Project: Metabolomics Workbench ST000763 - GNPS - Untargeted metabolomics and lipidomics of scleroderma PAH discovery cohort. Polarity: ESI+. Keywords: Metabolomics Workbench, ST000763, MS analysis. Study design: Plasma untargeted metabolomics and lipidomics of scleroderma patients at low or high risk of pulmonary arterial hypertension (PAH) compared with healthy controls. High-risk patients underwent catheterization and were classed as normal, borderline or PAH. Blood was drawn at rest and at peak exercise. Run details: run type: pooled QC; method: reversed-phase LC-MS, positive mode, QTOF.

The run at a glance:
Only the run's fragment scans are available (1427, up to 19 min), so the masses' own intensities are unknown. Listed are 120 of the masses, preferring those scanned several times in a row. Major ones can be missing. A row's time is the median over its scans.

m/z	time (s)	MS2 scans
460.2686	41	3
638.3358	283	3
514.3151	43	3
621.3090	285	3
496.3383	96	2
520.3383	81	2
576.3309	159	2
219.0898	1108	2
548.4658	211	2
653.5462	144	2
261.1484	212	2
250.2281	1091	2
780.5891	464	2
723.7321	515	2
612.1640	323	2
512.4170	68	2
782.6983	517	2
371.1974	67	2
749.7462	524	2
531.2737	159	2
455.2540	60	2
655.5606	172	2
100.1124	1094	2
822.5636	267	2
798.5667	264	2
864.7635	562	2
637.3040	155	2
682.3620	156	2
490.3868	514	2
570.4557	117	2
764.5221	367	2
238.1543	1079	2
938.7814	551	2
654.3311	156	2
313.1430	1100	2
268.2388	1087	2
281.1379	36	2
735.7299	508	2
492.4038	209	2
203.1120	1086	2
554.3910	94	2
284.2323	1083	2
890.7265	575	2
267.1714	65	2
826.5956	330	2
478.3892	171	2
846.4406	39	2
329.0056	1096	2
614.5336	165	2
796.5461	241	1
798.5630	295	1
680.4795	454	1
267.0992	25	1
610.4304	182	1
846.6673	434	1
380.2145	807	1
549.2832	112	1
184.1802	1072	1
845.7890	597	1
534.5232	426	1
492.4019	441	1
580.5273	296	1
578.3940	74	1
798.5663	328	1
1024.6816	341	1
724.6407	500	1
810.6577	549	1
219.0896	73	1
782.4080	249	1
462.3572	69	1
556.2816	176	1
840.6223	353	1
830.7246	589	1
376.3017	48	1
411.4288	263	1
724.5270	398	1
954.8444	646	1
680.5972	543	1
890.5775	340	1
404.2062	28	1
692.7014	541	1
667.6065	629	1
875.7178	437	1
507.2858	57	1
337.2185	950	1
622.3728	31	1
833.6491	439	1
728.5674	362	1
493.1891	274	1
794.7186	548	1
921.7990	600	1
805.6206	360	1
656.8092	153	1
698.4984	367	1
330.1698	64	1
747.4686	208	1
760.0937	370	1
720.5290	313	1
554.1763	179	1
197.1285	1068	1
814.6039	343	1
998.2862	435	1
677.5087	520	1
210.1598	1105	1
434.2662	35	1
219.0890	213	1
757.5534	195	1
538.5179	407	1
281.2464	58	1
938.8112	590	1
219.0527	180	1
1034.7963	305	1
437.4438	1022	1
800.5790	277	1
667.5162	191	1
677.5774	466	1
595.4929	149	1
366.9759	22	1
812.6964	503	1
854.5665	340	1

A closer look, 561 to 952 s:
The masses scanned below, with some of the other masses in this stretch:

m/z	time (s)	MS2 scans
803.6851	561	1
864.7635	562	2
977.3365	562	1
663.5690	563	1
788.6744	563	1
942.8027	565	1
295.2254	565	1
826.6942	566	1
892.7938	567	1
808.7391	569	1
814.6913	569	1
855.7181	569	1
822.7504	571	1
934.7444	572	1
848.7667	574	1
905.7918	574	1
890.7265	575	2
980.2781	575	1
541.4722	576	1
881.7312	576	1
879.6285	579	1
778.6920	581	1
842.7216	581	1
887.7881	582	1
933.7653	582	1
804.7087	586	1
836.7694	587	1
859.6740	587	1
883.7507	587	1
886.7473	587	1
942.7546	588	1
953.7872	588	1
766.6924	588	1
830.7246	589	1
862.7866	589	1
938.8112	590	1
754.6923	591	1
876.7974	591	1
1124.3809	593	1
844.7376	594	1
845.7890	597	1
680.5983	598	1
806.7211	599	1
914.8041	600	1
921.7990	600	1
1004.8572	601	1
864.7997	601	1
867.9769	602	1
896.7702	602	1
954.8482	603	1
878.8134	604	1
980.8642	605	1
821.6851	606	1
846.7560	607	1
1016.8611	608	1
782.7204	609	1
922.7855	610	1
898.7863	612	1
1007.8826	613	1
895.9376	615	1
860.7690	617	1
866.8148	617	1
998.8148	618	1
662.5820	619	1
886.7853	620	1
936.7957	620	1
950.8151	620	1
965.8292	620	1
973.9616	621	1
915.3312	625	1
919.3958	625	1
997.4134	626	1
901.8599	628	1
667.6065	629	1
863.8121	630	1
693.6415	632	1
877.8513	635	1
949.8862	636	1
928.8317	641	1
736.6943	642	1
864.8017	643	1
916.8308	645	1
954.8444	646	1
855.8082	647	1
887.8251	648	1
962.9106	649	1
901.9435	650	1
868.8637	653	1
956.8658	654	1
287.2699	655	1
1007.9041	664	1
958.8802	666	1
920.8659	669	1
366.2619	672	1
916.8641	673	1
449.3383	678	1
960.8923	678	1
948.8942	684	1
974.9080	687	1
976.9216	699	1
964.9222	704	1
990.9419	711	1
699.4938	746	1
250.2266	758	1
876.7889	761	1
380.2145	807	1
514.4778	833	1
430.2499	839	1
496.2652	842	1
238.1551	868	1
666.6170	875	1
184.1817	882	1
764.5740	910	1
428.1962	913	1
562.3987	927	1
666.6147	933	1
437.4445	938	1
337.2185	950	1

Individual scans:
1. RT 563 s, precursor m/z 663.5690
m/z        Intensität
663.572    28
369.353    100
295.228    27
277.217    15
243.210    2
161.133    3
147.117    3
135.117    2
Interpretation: Ion C45H75O3+, likely [M+H]+ of C45H74O3; structure open. Likely class: Steroids and steroid derivatives.
Peaks: 277.217 = C18H29O2+; 295.228 = C18H31O3+; 369.353 = C27H45+; 663.572 = C45H75O3+ precursor
Structure candidates for C45H74O3 [M+H]+, most likely first: CCCCCc1oc(CCCCCCC(=O)OC2CCC3(C)C(=CCC4C3CCC3(C)C(C(C)CCCC(C)C)CCC43)C2)c(C)c1C 14%; something else 86%

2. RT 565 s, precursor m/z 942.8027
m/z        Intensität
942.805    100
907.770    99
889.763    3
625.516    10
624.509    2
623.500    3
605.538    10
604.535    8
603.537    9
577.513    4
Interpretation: Tentative composition C59H106NO7+. What was isolated is the M+2 isotope of that ion.

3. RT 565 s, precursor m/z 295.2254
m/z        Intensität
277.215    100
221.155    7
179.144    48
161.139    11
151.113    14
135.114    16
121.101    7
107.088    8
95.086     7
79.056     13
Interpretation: A weak lead: FA 18:3;O, C18H30O3, [M+H]+. A better scan would help confirm this.
Peaks: 95.086 = C7H11+; 121.101 = C9H13+; 179.144 = C12H19O+; 221.155 = C14H21O2+ (C4H10O lost); 277.215 = C18H29O2+ (H2O lost)

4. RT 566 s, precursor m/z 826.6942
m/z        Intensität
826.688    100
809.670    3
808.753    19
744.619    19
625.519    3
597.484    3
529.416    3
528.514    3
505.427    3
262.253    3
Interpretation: Tentative composition C52H92NO6+. A better scan would help confirm this.
Peaks: 262.253 = C18H32N+; 505.427 = C32H57O4+; 528.514 = C36H66NO+; 529.416 = C33H55NO4+•; 625.519 = C41H69O4+; 744.619 = C46H82NO6+ (C6H10 lost); 809.670 = C52H89O6+ (NH3 lost); 826.688 = C52H92NO6+ precursor

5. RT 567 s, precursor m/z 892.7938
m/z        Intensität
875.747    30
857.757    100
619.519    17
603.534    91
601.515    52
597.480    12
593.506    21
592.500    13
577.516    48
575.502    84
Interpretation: Tentative composition C55H106NO7+. A better scan would help confirm this.
Peaks: 575.502 = C37H67O4+; 593.506 = C36H67NO5+•; 603.534 = C39H71O4+; 619.519 = C38H69NO5+•; 857.757 = C55H101O6+ (H2O + NH3 lost)

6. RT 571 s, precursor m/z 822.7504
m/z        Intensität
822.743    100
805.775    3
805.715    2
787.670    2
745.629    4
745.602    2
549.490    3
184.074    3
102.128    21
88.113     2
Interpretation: Fragments with one fitting formula: 102.128 C6H16N+, 88.113 C5H14N+. Formula: undetermined. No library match.

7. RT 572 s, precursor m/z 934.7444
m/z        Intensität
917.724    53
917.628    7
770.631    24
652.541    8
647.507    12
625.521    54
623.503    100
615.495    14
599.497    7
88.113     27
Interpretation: Tentative composition C59H100NO7+. A better scan would help confirm this.
Peaks: 623.503 = C41H67O4+; 625.521 = C41H69O4+; 647.507 = C43H67O4+; 770.631 = C48H84NO6+; 917.724 = C59H97O7+ (NH3 lost)

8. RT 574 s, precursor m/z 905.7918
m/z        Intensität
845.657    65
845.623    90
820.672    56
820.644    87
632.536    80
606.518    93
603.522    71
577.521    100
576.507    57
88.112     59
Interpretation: Tentative composition C55H105N2O7+. Another ion of the same compound would help confirm this.
Peaks: 88.112 = C5H14N+; 577.521 = C37H69O4+; 603.522 = C35H71O7+

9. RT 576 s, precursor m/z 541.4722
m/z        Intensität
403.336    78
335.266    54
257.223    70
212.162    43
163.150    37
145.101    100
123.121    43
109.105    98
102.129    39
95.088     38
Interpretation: Tentative composition C40H61+. A better scan would help confirm this.

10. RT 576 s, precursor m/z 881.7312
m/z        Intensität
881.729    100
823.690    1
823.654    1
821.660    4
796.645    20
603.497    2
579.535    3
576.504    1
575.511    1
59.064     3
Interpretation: Tentative composition C55H97N2O6+. Another ion of the same compound would help confirm this.
Peaks: 579.535 = C37H71O4+; 603.497 = C38H67O5+; 796.645 = C50H86NO6+ (C5H11N lost); 823.654 = C51H87N2O6+ (C4H10 lost); 823.690 = C52H91N2O5+ (C3H6O lost); 881.729 = C55H97N2O6+ precursor

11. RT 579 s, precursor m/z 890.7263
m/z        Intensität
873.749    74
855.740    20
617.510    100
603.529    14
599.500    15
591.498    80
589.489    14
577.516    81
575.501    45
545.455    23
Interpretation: The ion is C57H96NO6+. A better scan would help confirm this.

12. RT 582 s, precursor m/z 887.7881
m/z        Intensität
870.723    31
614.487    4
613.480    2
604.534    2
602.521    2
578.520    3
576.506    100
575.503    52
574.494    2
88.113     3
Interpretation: The ion is C56H104NO6+. What was isolated is the M+1 isotope of that ion.

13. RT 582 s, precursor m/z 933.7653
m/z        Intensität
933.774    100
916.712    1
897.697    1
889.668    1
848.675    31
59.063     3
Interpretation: Tentative composition C59H101N2O6+. Another ion of the same compound would help confirm this.
Peaks: 848.675 = C54H90NO6+ (C5H11N lost); 933.774 = C59H101N2O6+ precursor

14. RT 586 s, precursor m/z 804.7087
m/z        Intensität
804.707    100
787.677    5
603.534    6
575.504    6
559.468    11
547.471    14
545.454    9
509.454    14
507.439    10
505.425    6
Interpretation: The ion is C50H94NO6+.
Peaks: 505.425 = C32H57O4+; 507.439 = C32H59O4+; 545.454 = C35H61O4+; 547.471 = C35H63O4+; 575.504 = C37H67O4+; 603.534 = C39H71O4+; 804.707 = C50H94NO6+ precursor

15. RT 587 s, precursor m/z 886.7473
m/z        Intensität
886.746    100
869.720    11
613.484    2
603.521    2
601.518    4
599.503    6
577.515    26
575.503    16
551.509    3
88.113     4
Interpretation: The ion is C55H100NO7+.
Peaks: 551.509 = C38H65NO+•; 575.503 = C37H67O4+; 599.503 = C39H67O4+; 601.518 = C39H69O4+; 603.521 = C35H71O7+; 613.484 = C39H65O5+; 869.720 = C55H97O7+ (NH3 lost); 886.746 = C55H100NO7+ precursor

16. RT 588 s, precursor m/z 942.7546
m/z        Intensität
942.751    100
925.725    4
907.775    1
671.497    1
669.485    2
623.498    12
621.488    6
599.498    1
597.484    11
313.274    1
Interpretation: The ion is C61H100NO6+. A better scan would help confirm this.

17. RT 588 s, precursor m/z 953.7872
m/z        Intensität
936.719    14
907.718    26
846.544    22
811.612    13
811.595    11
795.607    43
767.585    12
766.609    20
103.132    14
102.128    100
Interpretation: Tentative composition C59H105N2O7+. Another ion of the same compound would help confirm this.
Peaks: 102.128 = C6H16N+; 766.609 = C49H82O6+•; 767.585 = C48H79O7+; 795.607 = C49H81NO7+•

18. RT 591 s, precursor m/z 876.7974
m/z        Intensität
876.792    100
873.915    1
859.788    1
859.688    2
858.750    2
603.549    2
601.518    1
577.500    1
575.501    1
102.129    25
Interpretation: Tentative composition C55H106NO6+. A better scan would help confirm this.
Peaks: 575.501 = C37H67O4+

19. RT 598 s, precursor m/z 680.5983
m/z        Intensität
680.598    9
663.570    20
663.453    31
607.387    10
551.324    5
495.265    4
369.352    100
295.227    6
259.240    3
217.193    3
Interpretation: Ion C45H78NO3+, likely [M+NH4]+ of C45H74O3; structure open. Likely class: Steroids and steroid derivatives.
Peaks: 295.227 = C18H31O3+; 369.352 = C27H45+; 663.570 = C45H75O3+ (NH3 lost); 680.598 = C45H78NO3+ precursor

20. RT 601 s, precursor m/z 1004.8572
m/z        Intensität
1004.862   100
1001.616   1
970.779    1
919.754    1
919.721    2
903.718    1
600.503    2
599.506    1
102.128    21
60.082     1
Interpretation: Tentative composition C65H114NO6+. A better scan would help confirm this.
Peaks: 599.506 = C39H67O4+; 600.503 = C38H66NO4+; 1004.862 = C65H114NO6+ precursor

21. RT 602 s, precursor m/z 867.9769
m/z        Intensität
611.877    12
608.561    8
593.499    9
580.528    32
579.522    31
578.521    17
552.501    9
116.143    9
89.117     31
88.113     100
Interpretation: Fragments with one fitting formula: 116.143 C7H18N+, 88.113 C5H14N+. Formula: undetermined. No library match.

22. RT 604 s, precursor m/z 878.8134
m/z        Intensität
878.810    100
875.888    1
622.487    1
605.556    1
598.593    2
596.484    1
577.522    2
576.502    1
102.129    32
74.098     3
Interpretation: Fragments with one fitting formula: 102.129 C6H16N+, 74.098 C4H12N+. Formula: undetermined. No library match.

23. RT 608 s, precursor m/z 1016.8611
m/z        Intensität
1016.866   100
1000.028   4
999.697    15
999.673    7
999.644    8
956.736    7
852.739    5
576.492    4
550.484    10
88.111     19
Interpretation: Tentative composition C66H114NO6+.

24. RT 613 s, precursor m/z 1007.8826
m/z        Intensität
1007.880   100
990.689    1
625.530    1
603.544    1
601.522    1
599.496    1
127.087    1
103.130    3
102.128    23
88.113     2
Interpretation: Fragments with one fitting formula: 127.087 C6H11N2O+, 102.128 C6H16N+, 88.113 C5H14N+. Formula: undetermined. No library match.

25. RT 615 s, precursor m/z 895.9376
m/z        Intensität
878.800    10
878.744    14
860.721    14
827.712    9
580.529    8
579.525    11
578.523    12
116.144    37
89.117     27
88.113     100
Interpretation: Fragments with one fitting formula: 116.144 C7H18N+, 88.113 C5H14N+. Formula: undetermined. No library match.

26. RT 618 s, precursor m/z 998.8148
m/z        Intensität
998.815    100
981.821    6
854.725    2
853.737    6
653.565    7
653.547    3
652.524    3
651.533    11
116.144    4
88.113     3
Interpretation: Tentative composition C65H108NO6+.
Peaks: 651.533 = C43H71O4+; 652.524 = C46H68O2+•; 653.547 = C43H73O4+; 653.565 = C47H73O+; 853.737 = C58H95NO3+•; 854.725 = C54H96NO6+; 981.821 = C65H107NO5+•; 998.815 = C65H108NO6+ precursor

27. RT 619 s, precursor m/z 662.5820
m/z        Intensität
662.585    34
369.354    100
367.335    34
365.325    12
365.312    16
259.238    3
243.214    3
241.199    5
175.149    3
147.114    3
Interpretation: A weak lead: CE 18:4, C45H72O2, [M+NH4]+.
Peaks: 367.335 = C27H43+; 369.354 = C27H45+; 662.585 = C45H76NO2+ precursor

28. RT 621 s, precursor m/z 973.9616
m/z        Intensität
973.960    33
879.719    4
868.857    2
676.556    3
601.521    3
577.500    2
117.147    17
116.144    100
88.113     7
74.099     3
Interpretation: Fragments with one fitting formula: 116.144 C7H18N+, 88.113 C5H14N+. Formula: undetermined. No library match.

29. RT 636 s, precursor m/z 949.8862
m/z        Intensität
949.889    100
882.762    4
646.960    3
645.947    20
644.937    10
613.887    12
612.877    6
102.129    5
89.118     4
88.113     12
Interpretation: Fragments with one fitting formula: 102.129 C6H16N+, 88.113 C5H14N+. Formula: undetermined. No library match.

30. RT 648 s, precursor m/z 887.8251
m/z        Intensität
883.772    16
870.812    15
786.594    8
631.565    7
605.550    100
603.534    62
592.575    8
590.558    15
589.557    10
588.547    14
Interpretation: Tentative composition C57H108NO5+. What was isolated is the M+1 isotope of that ion.

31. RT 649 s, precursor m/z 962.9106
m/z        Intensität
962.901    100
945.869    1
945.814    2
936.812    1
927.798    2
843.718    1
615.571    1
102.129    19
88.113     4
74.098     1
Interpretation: Fragments with one fitting formula: 102.129 C6H16N+, 88.113 C5H14N+. Formula: undetermined. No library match.

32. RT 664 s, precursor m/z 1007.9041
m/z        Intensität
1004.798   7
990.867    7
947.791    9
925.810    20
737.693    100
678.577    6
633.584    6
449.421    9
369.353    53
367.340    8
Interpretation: Tentative composition C64H120NaO6+. Another ion of the same compound would help confirm this.

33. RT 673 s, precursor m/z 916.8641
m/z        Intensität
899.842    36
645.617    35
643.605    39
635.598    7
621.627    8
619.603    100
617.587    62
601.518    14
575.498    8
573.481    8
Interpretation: Tentative composition C59H114NO5+.
Peaks: 617.587 = C41H77O3+; 619.603 = C41H79O3+; 635.598 = C41H79O4+; 643.605 = C43H79O3+; 645.617 = C43H81O3+; 899.842 = C59H111O5+ (NH3 lost)

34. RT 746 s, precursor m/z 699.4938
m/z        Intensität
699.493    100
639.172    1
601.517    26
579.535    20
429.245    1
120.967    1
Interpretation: Ion C37H73NaO8P+, likely [M+Na]+ of C37H73O8P; structure open.
Peaks: 579.535 = C35H72NaO4+; 601.517 = C37H70NaO4+ (H3PO4 lost); 699.493 = C37H73NaO8P+ precursor

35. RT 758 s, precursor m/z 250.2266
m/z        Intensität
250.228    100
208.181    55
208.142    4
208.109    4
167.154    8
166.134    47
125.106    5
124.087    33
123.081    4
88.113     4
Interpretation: Ion C15H28N3+, likely [M+H]+ of C15H27N3; structure open.
Peaks: 88.113 = C5H14N+; 124.087 = C6H10N3+; 166.134 = C9H16N3+ (C6H12 lost); 167.154 = C10H19N2+ (C5H9N lost); 208.181 = C12H22N3+ (C3H6 lost); 250.228 = C15H28N3+ precursor

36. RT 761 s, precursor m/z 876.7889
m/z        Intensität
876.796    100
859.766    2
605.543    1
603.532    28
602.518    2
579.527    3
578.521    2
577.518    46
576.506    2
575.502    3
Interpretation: Tentative composition C55H104NO6+.

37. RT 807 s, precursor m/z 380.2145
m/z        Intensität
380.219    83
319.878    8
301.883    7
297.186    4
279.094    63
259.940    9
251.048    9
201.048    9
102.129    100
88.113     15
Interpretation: Fragments with one fitting formula: 102.129 C6H16N+, 88.113 C5H14N+. Formula: undetermined. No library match.

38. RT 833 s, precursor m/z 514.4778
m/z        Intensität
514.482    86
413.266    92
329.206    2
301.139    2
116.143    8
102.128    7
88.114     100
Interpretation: Fragments with one fitting formula: 116.143 C7H18N+, 102.128 C6H16N+. Formula: undetermined. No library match.

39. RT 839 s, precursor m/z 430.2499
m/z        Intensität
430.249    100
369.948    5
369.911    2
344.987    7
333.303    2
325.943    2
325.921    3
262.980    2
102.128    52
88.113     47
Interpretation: Fragments with one fitting formula: 102.128 C6H16N+, 88.113 C5H14N+. Ranked ion formulas (unconfirmed): C25H37NO3P+, score 0.11. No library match.

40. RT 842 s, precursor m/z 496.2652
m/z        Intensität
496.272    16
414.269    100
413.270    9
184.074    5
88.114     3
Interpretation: Ranked ion formulas (unconfirmed): C22H43NO9P+, score 0.13. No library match.

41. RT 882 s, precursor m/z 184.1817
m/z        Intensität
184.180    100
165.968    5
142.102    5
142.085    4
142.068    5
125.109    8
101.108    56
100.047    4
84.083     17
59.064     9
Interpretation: Tentative composition C10H22N3+. A better scan would help confirm this.
Peaks: 101.108 = C5H13N2+ (C5H9N lost); 184.180 = C10H22N3+ precursor

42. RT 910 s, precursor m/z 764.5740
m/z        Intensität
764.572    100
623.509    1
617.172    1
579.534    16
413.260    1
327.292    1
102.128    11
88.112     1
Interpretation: Fragments with one fitting formula: 102.128 C6H16N+, 88.112 C5H14N+. Formula: undetermined. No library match.

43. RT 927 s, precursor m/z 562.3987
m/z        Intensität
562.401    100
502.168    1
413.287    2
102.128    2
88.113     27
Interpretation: Fragments with one fitting formula: 102.128 C6H16N+, 88.113 C5H14N+. Formula: undetermined. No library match.

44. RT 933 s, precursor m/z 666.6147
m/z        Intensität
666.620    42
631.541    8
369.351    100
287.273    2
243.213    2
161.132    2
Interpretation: Fragments are those of a cholesteryl ester. Mass fits CE 18:2, C45H76O2, as [M+NH4]+.
Peaks: 369.351 = C27H45+; 666.620 = C45H80NO2+ precursor

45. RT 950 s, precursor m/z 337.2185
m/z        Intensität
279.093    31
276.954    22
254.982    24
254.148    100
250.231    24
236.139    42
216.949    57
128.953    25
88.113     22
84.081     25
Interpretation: Fragments with one fitting formula: 88.113 C5H14N+, 84.081 C5H10N+. Formula: undetermined. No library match.

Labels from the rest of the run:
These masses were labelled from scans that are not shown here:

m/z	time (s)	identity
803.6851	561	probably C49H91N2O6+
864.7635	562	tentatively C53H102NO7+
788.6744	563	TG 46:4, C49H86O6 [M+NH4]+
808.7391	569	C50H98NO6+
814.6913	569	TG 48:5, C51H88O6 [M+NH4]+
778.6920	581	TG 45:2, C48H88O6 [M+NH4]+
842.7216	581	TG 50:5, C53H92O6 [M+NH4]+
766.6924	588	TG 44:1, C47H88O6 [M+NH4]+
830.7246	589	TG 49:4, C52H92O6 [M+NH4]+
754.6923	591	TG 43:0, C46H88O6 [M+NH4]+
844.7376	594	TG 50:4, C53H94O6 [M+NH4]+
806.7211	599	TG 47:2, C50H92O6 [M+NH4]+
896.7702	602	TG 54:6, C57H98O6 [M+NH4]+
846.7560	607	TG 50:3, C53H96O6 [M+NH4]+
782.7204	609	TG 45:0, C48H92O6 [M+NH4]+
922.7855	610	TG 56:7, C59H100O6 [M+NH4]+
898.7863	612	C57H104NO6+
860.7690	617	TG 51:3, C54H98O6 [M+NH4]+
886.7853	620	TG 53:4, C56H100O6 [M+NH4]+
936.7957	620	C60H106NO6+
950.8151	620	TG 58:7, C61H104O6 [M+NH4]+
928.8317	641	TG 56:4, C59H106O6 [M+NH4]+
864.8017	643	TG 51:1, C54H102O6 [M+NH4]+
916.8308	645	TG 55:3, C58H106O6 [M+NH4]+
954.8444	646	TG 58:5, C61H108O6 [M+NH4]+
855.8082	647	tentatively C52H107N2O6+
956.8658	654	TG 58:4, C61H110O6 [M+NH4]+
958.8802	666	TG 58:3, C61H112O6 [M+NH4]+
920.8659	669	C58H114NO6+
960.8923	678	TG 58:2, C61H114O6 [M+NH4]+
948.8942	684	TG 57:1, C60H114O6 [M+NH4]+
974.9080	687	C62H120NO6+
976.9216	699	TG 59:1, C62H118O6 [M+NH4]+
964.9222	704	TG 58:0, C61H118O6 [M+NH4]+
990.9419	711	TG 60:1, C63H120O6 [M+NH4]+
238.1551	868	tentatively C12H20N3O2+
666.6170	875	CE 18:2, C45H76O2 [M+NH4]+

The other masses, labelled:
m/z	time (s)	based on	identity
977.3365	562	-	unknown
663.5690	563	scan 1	probably C45H74O3 [M+H]+
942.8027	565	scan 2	perhaps an isotope peak of C59H106NO7+
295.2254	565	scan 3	tentatively FA 18:3;O, C18H30O3 [M+H]+
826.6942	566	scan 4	tentatively C52H92NO6+
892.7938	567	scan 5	tentatively C55H106NO7+
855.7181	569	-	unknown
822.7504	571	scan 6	unknown
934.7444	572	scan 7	tentatively C59H100NO7+
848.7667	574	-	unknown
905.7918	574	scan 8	tentatively C55H105N2O7+
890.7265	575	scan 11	probably C57H96NO6+
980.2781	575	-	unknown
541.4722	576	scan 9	tentatively C40H61+
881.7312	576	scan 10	tentatively C55H97N2O6+
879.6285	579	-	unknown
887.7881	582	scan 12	perhaps an isotope peak of C56H104NO6+
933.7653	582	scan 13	tentatively C59H101N2O6+
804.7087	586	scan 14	C50H94NO6+
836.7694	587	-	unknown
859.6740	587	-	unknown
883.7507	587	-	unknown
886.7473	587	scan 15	C55H100NO7+
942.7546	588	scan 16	probably C61H100NO6+
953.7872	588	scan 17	tentatively C59H105N2O7+
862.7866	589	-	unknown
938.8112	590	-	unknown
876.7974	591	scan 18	tentatively C55H106NO6+
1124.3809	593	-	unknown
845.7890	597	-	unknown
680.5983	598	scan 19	probably C45H74O3 [M+NH4]+
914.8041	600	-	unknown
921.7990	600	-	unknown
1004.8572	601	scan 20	tentatively C65H114NO6+
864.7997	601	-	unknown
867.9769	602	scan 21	unknown
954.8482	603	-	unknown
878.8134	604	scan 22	unknown
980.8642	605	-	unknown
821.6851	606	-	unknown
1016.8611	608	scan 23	tentatively C66H114NO6+
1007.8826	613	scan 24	unknown
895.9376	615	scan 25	unknown
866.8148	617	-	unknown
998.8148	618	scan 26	tentatively C65H108NO6+
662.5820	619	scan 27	tentatively CE 18:4, C45H72O2 [M+NH4]+
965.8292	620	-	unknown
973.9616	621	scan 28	unknown
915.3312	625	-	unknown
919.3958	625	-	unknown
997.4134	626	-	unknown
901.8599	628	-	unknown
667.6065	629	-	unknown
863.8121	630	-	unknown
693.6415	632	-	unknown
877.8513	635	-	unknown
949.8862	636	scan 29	unknown
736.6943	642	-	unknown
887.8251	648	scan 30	perhaps an isotope peak of C57H108NO5+
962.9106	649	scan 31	unknown
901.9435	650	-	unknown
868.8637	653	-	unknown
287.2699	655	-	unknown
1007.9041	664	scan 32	tentatively C64H120NaO6+
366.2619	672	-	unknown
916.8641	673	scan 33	tentatively C59H114NO5+
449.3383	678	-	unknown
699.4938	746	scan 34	probably C37H73O8P [M+Na]+
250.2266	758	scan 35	probably C15H27N3 [M+H]+
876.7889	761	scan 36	perhaps an isotope peak of C55H104NO6+
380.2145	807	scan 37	unknown
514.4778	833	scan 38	unknown
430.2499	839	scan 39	unknown
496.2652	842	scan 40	unknown
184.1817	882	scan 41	tentatively C10H22N3+
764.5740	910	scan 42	unknown
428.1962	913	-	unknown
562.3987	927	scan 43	unknown
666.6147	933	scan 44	CE 18:2, C45H76O2 [M+NH4]+
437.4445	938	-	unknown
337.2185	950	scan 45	unknown